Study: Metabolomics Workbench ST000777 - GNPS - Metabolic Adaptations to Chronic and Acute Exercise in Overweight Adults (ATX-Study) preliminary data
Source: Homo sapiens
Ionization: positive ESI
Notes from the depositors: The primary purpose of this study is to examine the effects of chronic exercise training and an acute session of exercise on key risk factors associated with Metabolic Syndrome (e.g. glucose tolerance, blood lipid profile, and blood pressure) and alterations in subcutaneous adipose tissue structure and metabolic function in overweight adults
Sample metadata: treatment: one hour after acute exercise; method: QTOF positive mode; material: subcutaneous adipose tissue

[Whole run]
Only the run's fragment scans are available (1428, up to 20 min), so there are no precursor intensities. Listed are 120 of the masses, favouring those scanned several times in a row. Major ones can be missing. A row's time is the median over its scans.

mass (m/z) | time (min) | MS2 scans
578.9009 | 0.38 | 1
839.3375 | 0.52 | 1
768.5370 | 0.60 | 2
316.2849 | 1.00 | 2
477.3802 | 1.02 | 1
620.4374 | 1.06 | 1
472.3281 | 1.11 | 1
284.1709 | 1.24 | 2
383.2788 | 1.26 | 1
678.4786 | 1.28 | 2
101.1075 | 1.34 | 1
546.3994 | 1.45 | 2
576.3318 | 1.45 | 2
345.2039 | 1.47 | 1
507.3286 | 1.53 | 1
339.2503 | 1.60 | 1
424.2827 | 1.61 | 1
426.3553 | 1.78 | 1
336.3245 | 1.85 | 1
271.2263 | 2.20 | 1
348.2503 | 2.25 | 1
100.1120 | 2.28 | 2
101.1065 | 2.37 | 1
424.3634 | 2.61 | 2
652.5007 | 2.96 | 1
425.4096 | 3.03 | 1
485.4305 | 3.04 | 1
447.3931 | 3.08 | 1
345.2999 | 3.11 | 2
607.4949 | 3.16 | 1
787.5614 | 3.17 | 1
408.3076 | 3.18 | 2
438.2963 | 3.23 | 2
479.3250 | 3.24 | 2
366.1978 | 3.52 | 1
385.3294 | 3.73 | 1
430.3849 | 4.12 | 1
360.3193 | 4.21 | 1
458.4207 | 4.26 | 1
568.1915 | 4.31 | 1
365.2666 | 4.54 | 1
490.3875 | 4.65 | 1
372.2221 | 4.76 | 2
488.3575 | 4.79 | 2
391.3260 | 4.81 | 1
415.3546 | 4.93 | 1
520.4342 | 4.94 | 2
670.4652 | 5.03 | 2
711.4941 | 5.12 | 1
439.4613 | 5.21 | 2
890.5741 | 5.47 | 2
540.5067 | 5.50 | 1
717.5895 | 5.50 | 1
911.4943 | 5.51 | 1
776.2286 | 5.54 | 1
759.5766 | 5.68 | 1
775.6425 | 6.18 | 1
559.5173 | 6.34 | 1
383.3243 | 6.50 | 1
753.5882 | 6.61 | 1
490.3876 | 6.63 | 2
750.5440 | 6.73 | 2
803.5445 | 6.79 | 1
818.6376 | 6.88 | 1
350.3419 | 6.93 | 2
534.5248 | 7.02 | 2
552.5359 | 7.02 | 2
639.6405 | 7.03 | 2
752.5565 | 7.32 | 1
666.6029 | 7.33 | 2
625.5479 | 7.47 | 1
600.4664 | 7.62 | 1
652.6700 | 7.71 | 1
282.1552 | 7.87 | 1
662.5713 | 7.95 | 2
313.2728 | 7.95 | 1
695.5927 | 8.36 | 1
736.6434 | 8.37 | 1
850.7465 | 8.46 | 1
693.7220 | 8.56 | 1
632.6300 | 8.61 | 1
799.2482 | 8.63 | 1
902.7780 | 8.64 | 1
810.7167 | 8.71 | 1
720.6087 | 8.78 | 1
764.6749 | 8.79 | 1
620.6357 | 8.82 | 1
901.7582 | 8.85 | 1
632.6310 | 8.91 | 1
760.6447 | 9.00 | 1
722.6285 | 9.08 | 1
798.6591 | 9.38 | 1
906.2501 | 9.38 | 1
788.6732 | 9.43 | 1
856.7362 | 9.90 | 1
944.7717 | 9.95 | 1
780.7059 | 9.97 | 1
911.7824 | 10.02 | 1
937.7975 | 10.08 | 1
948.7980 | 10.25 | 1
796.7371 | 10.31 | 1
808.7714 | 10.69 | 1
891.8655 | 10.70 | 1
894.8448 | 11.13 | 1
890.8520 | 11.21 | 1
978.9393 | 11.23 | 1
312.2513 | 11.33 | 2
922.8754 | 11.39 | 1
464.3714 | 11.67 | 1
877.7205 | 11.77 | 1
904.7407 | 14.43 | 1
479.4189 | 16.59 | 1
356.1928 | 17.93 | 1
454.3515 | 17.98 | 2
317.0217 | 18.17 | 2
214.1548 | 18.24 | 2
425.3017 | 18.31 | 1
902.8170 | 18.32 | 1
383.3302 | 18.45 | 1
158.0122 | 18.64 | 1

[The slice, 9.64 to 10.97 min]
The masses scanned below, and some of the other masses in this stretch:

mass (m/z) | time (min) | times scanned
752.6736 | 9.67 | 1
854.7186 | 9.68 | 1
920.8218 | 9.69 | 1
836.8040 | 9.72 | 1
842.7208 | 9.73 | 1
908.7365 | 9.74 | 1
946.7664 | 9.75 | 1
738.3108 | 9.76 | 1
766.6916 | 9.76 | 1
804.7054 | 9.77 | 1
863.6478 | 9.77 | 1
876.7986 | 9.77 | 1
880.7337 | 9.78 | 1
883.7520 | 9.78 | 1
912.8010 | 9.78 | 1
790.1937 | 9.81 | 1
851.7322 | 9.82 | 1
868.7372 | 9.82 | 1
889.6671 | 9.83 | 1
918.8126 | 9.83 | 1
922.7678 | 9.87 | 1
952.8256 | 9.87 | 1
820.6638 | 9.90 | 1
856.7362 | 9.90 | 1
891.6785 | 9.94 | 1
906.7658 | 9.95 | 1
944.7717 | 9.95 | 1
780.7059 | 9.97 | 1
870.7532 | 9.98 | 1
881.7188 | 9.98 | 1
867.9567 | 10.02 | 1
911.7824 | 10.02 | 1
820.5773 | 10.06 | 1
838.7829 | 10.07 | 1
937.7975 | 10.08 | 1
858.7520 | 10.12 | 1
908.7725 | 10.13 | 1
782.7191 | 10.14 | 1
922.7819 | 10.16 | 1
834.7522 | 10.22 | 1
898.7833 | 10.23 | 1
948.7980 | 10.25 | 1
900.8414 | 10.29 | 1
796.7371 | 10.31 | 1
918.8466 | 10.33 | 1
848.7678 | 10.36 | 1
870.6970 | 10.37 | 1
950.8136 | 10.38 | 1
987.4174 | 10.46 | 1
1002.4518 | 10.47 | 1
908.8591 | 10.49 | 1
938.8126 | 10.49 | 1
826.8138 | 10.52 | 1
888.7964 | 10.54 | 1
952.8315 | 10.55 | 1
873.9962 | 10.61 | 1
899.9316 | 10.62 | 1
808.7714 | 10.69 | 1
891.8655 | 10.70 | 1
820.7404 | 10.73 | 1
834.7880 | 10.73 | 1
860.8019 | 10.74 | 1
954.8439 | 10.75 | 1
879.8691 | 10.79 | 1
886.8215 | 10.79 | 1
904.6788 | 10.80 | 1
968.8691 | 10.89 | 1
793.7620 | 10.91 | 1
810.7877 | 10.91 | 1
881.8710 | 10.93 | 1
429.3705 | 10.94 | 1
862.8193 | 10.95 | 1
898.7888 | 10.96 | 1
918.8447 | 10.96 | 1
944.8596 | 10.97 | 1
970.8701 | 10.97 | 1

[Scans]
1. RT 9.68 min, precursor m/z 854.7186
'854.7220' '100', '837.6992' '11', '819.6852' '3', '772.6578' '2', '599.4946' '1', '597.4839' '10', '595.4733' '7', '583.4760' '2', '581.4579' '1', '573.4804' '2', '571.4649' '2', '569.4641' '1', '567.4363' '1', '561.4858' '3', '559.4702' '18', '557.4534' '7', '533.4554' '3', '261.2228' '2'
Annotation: Lipid: TG 51:6 (C54H92O6, [M+NH4]+).
Peaks: 261.2228: C18H29O+ | 533.4554: C34H61O4+ | 559.4702: C36H63O4+ | 561.4858: C36H65O4+ | 581.4579: C38H61O4+ | 583.4760: C38H63O4+ | 595.4733: C39H63O4+ | 819.6852: C54H91O5+ (loss of H2O + NH3) | 837.6992: C54H93O6+ (loss of NH3) | 854.7220: C54H96NO6+ (precursor)

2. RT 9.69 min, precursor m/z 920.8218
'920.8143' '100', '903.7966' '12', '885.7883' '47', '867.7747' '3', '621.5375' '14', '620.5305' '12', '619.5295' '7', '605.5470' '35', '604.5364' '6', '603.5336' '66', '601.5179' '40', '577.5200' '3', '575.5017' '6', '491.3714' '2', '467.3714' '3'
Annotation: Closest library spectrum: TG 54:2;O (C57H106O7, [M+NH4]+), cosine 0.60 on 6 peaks; too weak to name it. Mass differences fit NH3 to 903.7966, H2O + NH3 to 885.7883.

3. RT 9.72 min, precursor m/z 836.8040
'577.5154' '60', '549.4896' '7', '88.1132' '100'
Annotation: Tentative composition C53H106NO5+.

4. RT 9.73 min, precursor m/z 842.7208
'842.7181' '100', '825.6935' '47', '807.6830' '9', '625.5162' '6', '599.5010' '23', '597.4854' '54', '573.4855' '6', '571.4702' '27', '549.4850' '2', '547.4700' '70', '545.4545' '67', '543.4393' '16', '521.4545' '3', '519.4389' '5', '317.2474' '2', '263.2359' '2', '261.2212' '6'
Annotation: triacylglycerol; TG 50:5; C53H92O6; [M+NH4]+. Sum composition; the individual chains are not resolved.
Peaks: 261.2212: C18H29O+ | 519.4389: C33H59O4+ | 521.4545: C33H61O4+ | 543.4393: C35H59O4+ | 545.4545: C35H61O4+ | 547.4700: C35H63O4+ | 571.4702: C37H63O4+ | 573.4855: C37H65O4+ | 597.4854: C39H65O4+ | 599.5010: C39H67O4+ | 625.5162: C41H69O4+ | 807.6830: C53H91O5+ (loss of H2O + NH3) | 825.6935: C53H93O6+ (loss of NH3) | 842.7181: C53H96NO6+ (precursor)

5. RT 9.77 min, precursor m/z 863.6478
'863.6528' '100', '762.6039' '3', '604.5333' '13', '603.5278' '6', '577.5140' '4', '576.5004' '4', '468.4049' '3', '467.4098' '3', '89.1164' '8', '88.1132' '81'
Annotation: Comes out with scan 4, and together they fit one molecule, C53H92O6, as [M+NH4]+ there and [M+K]+ here. So this ion is probably C53H92KO6+.

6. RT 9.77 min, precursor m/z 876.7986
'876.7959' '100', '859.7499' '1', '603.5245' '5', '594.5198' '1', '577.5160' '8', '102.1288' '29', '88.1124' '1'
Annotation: Tentative composition C55H106NO6+.
Peaks: 577.5160: C37H69O4+ | 603.5245: C38H69NO4+• | 876.7959: C55H106NO6+ (precursor)

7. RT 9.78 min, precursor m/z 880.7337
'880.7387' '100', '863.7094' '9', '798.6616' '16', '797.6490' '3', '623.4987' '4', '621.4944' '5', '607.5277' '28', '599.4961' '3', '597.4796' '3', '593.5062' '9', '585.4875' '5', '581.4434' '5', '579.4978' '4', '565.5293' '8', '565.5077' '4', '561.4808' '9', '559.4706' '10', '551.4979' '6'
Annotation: Tentative composition C56H98NO6+. Class: Glycerolipids.
Peaks: 559.4706: C36H63O4+ | 579.4978: C36H67O5+ | 581.4434: C37H59NO4+• | 585.4875: C38H65O4+ | 597.4796: C38H63NO4+• | 607.5277: C38H71O5+ | 621.4944: C37H67NO6+• | 798.6616: C50H88NO6+ (loss of C6H10) | 863.7094: C56H95O6+ (loss of NH3) | 880.7387: C56H98NO6+ (precursor)

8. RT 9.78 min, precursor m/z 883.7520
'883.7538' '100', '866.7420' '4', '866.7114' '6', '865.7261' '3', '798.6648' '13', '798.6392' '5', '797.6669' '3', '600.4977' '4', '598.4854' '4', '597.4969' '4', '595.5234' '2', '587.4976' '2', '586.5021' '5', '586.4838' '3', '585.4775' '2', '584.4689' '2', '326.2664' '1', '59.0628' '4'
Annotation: Tentative composition C55H99N2O6+. Another ion of the same compound would help confirm this.

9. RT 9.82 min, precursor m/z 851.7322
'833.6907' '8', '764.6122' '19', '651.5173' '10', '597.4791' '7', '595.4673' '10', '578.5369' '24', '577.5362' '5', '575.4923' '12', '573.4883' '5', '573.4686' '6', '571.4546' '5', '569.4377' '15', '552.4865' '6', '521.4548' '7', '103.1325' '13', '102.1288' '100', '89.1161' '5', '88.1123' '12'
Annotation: By mass alone: 102.1288 C6H16N+, 88.1123 C5H14N+.

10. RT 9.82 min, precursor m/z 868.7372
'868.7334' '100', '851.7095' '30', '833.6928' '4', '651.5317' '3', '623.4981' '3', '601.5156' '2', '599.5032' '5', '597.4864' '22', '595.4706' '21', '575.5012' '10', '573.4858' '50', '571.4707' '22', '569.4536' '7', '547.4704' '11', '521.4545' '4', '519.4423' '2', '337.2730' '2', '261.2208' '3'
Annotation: Lipid: TG 52:6 (C55H94O6, [M+NH4]+). Only the total of carbons and double bonds is known.
Peaks: 261.2208: C18H29O+ | 521.4545: C33H61O4+ | 547.4704: C35H63O4+ | 569.4536: C37H61O4+ | 571.4707: C37H63O4+ | 573.4858: C37H65O4+ | 575.5012: C37H67O4+ | 595.4706: C39H63O4+ | 597.4864: C39H65O4+ | 599.5032: C39H67O4+ | 651.5317: C43H71O4+ | 851.7095: C55H95O6+ (loss of NH3) | 868.7334: C55H98NO6+ (precursor)

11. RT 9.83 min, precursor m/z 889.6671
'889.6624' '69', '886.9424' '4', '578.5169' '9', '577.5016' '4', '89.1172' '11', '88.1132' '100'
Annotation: Appears at about the same time as scan 10, and together they fit one molecule, C55H94O6, as [M+NH4]+ there and [M+K]+ here. That would make the ion C55H94KO6+.

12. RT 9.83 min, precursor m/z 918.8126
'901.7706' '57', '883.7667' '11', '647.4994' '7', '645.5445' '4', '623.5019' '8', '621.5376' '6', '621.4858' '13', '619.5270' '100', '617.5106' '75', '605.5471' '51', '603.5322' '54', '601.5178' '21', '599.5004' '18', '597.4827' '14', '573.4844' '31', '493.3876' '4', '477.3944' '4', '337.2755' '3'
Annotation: The ion is C57H108NO7+. Class: Glycerolipids.
Peaks: 477.3944: C30H53O4+ | 493.3876: C30H53O5+ | 601.5178: C39H69O4+ | 603.5322: C39H71O4+ | 605.5471: C39H73O4+ | 617.5106: C39H69O5+ | 619.5270: C39H71O5+ | 645.5445: C41H73O5+

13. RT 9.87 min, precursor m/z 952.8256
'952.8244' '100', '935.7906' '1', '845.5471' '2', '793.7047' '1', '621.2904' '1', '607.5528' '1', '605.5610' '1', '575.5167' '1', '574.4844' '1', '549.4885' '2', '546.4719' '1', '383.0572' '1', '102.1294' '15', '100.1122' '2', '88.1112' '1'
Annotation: By mass alone: 100.1122 C6H14N+, 88.1112 C5H14N+.

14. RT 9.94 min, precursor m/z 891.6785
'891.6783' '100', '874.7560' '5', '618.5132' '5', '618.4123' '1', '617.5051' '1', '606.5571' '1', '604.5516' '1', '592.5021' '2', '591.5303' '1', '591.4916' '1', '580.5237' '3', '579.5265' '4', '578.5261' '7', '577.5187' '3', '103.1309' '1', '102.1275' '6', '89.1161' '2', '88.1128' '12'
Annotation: Tentative composition C55H96KO6+. Another ion of the same compound would help confirm this.

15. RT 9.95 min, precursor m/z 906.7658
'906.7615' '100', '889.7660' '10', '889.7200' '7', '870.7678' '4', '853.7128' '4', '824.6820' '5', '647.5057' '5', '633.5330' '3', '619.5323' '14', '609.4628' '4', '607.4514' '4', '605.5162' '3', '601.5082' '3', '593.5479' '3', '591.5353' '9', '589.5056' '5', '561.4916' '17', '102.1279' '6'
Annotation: By mass alone: 102.1279 C6H16N+.

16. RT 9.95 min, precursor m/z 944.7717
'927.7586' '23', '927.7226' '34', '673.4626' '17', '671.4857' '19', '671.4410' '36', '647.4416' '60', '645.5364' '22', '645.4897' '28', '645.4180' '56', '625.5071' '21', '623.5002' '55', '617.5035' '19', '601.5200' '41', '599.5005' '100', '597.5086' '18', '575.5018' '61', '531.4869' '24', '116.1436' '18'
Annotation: Tentative composition C61H102NO6+. Class: Glycerolipids.
Peaks: 575.5018: C37H67O4+ | 597.5086: C36H69O6+ | 599.5005: C39H67O4+ | 601.5200: C39H69O4+ | 617.5035: C38H67NO5+• | 623.5002: C41H67O4+ | 625.5071: C40H67NO4+• | 645.4897: C43H65O4+ | 645.5364: C40H71NO5+•

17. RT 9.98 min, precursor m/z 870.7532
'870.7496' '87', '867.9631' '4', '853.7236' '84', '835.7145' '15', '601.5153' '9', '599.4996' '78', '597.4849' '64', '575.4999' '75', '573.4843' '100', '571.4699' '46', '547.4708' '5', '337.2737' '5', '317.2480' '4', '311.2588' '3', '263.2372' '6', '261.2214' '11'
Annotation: [M+NH4]+ of TG 52:5, C55H96O6 (rule-based lipid annotation). Only the total of carbons and double bonds is known.
Peaks: 261.2214: C18H29O+ | 263.2372: C18H31O+ | 317.2480: C21H33O2+ | 337.2737: C21H37O3+ | 547.4708: C35H63O4+ | 571.4699: C37H63O4+ | 597.4849: C39H65O4+ | 835.7145: C55H95O5+ (loss of H2O + NH3) | 853.7236: C55H97O6+ (loss of NH3) | 870.7496: C55H100NO6+ (precursor)

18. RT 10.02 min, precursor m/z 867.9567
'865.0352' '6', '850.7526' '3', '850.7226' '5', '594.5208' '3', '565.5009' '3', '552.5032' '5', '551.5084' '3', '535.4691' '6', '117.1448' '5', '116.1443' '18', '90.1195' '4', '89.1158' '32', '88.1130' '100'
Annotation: By mass alone: 116.1443 C7H18N+, 88.1130 C5H14N+.

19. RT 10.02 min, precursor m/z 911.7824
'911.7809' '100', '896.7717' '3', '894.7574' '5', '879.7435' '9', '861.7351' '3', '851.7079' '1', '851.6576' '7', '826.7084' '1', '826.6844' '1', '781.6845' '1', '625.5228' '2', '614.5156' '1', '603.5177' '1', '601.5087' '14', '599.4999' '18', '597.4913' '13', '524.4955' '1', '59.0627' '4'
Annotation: Tentative composition C57H103N2O6+. Another ion of the same compound would help confirm this.
Peaks: 597.4913: C39H65O4+ | 599.4999: C34H67N2O6+ | 601.5087: C38H67NO4+• | 614.5156: C39H68NO4+ | 625.5228: C41H69O4+ | 826.7084: C56H92NO3+ | 851.7079: C55H95O6+ (loss of C2H8N2) | 894.7574: C57H100NO6+ (loss of NH3) | 911.7809: C57H103N2O6+ (precursor)

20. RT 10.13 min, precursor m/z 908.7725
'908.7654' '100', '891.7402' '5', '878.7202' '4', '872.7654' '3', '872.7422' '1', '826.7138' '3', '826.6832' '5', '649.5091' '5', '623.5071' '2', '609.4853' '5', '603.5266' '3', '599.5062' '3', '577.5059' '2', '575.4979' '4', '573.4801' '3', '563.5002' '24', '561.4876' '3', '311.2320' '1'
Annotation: Tentative composition C58H102NO6+.

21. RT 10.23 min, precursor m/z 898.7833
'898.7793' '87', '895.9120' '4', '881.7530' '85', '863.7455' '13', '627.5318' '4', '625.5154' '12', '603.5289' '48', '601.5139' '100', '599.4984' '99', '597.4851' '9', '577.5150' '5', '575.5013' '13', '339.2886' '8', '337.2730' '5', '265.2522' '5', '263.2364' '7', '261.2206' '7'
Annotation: Level 4: C57H104NO6+.
Peaks: 261.2206: C18H29O+ | 263.2364: C18H31O+ | 265.2522: C18H33O+ | 337.2730: C21H37O3+ | 339.2886: C21H39O3+ | 575.5013: C37H67O4+ | 597.4851: C39H65O4+ | 627.5318: C41H71O4+ | 863.7455: C57H99O5+ (loss of H2O + NH3) | 898.7793: C57H104NO6+ (precursor)

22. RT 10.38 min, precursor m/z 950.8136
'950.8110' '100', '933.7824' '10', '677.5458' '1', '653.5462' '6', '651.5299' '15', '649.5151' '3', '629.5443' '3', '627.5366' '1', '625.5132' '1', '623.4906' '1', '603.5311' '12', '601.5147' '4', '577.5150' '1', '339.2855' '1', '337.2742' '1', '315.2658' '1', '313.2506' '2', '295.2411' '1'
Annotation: Level 4: C61H108NO6+.
Peaks: 295.2411: C22H31+ | 337.2742: C21H37O3+ | 950.8110: C61H108NO6+ (precursor)

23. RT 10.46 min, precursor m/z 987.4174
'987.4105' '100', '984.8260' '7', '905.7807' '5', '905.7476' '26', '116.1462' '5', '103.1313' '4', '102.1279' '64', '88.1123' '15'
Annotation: By mass alone: 102.1279 C6H16N+, 88.1123 C5H14N+.

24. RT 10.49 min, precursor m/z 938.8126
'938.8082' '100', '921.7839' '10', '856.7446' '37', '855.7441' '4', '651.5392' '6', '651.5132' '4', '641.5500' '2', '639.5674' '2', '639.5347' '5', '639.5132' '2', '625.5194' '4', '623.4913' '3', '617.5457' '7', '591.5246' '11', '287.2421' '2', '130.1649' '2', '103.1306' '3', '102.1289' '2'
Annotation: Formula only (level 4): ion C60H108NO6+; adduct uncertain.
Peaks: 591.5246: C37H69NO4+• | 625.5194: C41H69O4+ | 639.5347: C42H71O4+ | 641.5500: C42H73O4+ | 651.5392: C43H71O4+ | 855.7441: C55H99O6+ (loss of C5H9N) | 856.7446: C54H98NO6+ (loss of C6H10) | 938.8082: C60H108NO6+ (precursor)

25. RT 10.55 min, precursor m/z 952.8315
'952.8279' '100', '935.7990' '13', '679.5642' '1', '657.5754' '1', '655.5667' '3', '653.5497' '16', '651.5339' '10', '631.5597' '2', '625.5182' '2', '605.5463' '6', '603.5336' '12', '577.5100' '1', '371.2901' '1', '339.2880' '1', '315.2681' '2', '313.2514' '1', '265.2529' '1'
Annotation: The ion is C61H110NO6+.
Peaks: 313.2514: C22H33O+ | 315.2681: C22H35O+ | 339.2880: C21H39O3+ | 603.5336: C39H71O4+ | 625.5182: C41H69O4+ | 651.5339: C43H71O4+ | 653.5497: C43H73O4+ | 655.5667: C43H75O4+ | 679.5642: C45H75O4+ | 952.8279: C61H110NO6+ (precursor)

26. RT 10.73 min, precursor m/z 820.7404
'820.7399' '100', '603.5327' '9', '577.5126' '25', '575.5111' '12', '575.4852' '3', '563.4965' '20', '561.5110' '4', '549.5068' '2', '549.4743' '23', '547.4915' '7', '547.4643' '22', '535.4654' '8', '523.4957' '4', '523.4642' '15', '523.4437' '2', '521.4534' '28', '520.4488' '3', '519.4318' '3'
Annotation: Level 4: C51H98NO6+.
Peaks: 547.4915: C32H67O6+ | 549.4743: C34H63NO4+• | 561.5110: C33H69O6+ | 603.5327: C39H71O4+ | 820.7399: C51H98NO6+ (precursor)

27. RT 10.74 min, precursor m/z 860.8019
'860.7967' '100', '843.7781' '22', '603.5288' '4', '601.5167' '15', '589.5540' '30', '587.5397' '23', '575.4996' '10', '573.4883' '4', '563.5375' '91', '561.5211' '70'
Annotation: [M+NH4]+ of C55H102O5. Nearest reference: TG O-52:3; the fit is partial. Only the total of carbons and double bonds is known.
Peaks: 561.5211: C37H69O3+ | 563.5375: C37H71O3+ | 587.5397: C39H71O3+

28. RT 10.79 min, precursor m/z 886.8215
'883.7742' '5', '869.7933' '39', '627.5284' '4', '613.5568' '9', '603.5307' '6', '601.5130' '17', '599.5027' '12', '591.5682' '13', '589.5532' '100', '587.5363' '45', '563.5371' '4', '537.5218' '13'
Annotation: Tentative composition C57H108NO5+.
Peaks: 537.5218: C35H69O3+ | 563.5371: C37H71O3+ | 589.5532: C39H73O3+ | 591.5682: C39H75O3+ | 613.5568: C41H73O3+ | 869.7933: C57H105O5+ (loss of NH3)

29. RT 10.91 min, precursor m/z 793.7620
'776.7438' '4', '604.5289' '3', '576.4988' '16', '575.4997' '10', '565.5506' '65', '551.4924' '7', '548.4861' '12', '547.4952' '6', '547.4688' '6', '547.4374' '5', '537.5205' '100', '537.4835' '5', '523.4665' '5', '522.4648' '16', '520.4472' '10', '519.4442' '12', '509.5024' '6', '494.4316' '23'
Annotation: The ion is C51H101O5+. Another ion of the same compound would help confirm this.

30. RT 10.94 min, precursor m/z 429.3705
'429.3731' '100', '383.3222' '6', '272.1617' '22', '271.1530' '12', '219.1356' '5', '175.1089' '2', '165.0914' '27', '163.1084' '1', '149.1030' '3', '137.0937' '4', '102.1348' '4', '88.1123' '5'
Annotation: Tentative composition C29H49O2+. Possibly formed in the source.

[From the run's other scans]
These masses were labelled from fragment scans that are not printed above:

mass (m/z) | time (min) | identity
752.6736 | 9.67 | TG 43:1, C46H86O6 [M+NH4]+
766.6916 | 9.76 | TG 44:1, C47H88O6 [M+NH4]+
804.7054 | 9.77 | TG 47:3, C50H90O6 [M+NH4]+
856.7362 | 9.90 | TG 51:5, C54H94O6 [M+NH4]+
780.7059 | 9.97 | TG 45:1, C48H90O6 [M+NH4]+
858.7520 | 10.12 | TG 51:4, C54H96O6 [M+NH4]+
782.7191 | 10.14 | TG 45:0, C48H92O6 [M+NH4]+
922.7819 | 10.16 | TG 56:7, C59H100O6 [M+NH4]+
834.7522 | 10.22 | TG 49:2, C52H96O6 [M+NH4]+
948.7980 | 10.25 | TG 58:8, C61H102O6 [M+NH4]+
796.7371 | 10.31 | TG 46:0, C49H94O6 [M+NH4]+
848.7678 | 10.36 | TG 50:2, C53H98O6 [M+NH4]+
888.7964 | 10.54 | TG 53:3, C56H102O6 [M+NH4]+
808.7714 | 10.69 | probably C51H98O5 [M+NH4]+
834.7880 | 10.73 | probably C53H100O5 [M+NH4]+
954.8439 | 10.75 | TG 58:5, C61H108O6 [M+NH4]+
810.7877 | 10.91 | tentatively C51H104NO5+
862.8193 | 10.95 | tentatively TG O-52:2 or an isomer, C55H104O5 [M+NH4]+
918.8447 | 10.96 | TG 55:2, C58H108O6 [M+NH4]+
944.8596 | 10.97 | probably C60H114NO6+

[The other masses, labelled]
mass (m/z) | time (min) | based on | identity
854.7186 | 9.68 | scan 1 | TG 51:6, C54H92O6 [M+NH4]+
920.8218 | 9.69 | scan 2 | unlabelled
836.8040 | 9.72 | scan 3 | tentatively C53H106NO5+
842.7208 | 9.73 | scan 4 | TG 50:5, C53H92O6 [M+NH4]+
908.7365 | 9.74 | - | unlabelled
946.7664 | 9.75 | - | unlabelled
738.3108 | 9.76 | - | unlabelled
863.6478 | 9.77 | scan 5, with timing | probably [M+K]+ of the molecule that gives 842.7208 (TG 50:5)
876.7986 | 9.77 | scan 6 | tentatively C55H106NO6+
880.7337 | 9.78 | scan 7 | tentatively C56H98NO6+
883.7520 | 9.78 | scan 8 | tentatively C55H99N2O6+
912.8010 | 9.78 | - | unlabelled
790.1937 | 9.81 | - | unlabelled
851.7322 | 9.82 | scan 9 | unlabelled
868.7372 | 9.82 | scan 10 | TG 52:6, C55H94O6 [M+NH4]+
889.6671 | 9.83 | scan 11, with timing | probably [M+K]+ of the molecule that gives 868.7372 (TG 52:6)
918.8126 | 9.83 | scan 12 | C57H108NO7+
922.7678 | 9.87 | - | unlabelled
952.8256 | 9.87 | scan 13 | unlabelled
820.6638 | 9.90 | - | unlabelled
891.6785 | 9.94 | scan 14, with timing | probably [M+K]+ of the molecule that gives 870.7532 (TG 52:5)
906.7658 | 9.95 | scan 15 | unlabelled
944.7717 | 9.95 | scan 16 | tentatively C61H102NO6+
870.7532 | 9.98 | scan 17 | TG 52:5, C55H96O6 [M+NH4]+
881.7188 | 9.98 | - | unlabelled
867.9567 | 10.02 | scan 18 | unlabelled
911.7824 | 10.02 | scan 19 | tentatively C57H103N2O6+
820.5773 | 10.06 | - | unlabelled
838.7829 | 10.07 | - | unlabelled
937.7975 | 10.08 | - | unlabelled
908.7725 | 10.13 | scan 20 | tentatively C58H102NO6+
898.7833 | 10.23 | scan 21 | C57H104NO6+
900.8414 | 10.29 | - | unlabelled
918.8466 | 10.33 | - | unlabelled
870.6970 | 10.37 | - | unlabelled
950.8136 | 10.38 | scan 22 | C61H108NO6+
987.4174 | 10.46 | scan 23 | unlabelled
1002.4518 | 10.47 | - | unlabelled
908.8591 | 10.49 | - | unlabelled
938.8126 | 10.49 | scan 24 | C60H108NO6+
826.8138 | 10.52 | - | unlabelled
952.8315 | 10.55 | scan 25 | C61H110NO6+
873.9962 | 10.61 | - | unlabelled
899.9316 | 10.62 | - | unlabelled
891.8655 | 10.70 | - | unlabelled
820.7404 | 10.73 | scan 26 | C51H98NO6+
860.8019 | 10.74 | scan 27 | tentatively TG O-52:3 or an isomer, C55H102O5 [M+NH4]+
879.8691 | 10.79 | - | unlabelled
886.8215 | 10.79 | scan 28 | tentatively C57H108NO5+
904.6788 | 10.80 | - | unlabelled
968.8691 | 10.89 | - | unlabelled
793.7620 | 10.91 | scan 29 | probably C51H101O5+
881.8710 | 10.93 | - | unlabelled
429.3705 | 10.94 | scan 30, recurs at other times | tentatively C29H49O2+ (perhaps background, or a peak's tail)
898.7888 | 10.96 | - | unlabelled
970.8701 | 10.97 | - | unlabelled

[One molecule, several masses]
- At 9.73 min, 2 masses probably come from one molecule, TG 50:5 (C53H92O6): 842.7208 [M+NH4]+ and 863.6478 [M+K]+.
- At 9.82 min, 2 masses probably come from one molecule, TG 52:6 (C55H94O6): 868.7372 [M+NH4]+ and 889.6671 [M+K]+.
- At 9.98 min, 2 masses probably come from one molecule, TG 52:5 (C55H96O6): 870.7532 [M+NH4]+ and 891.6785 [M+K]+.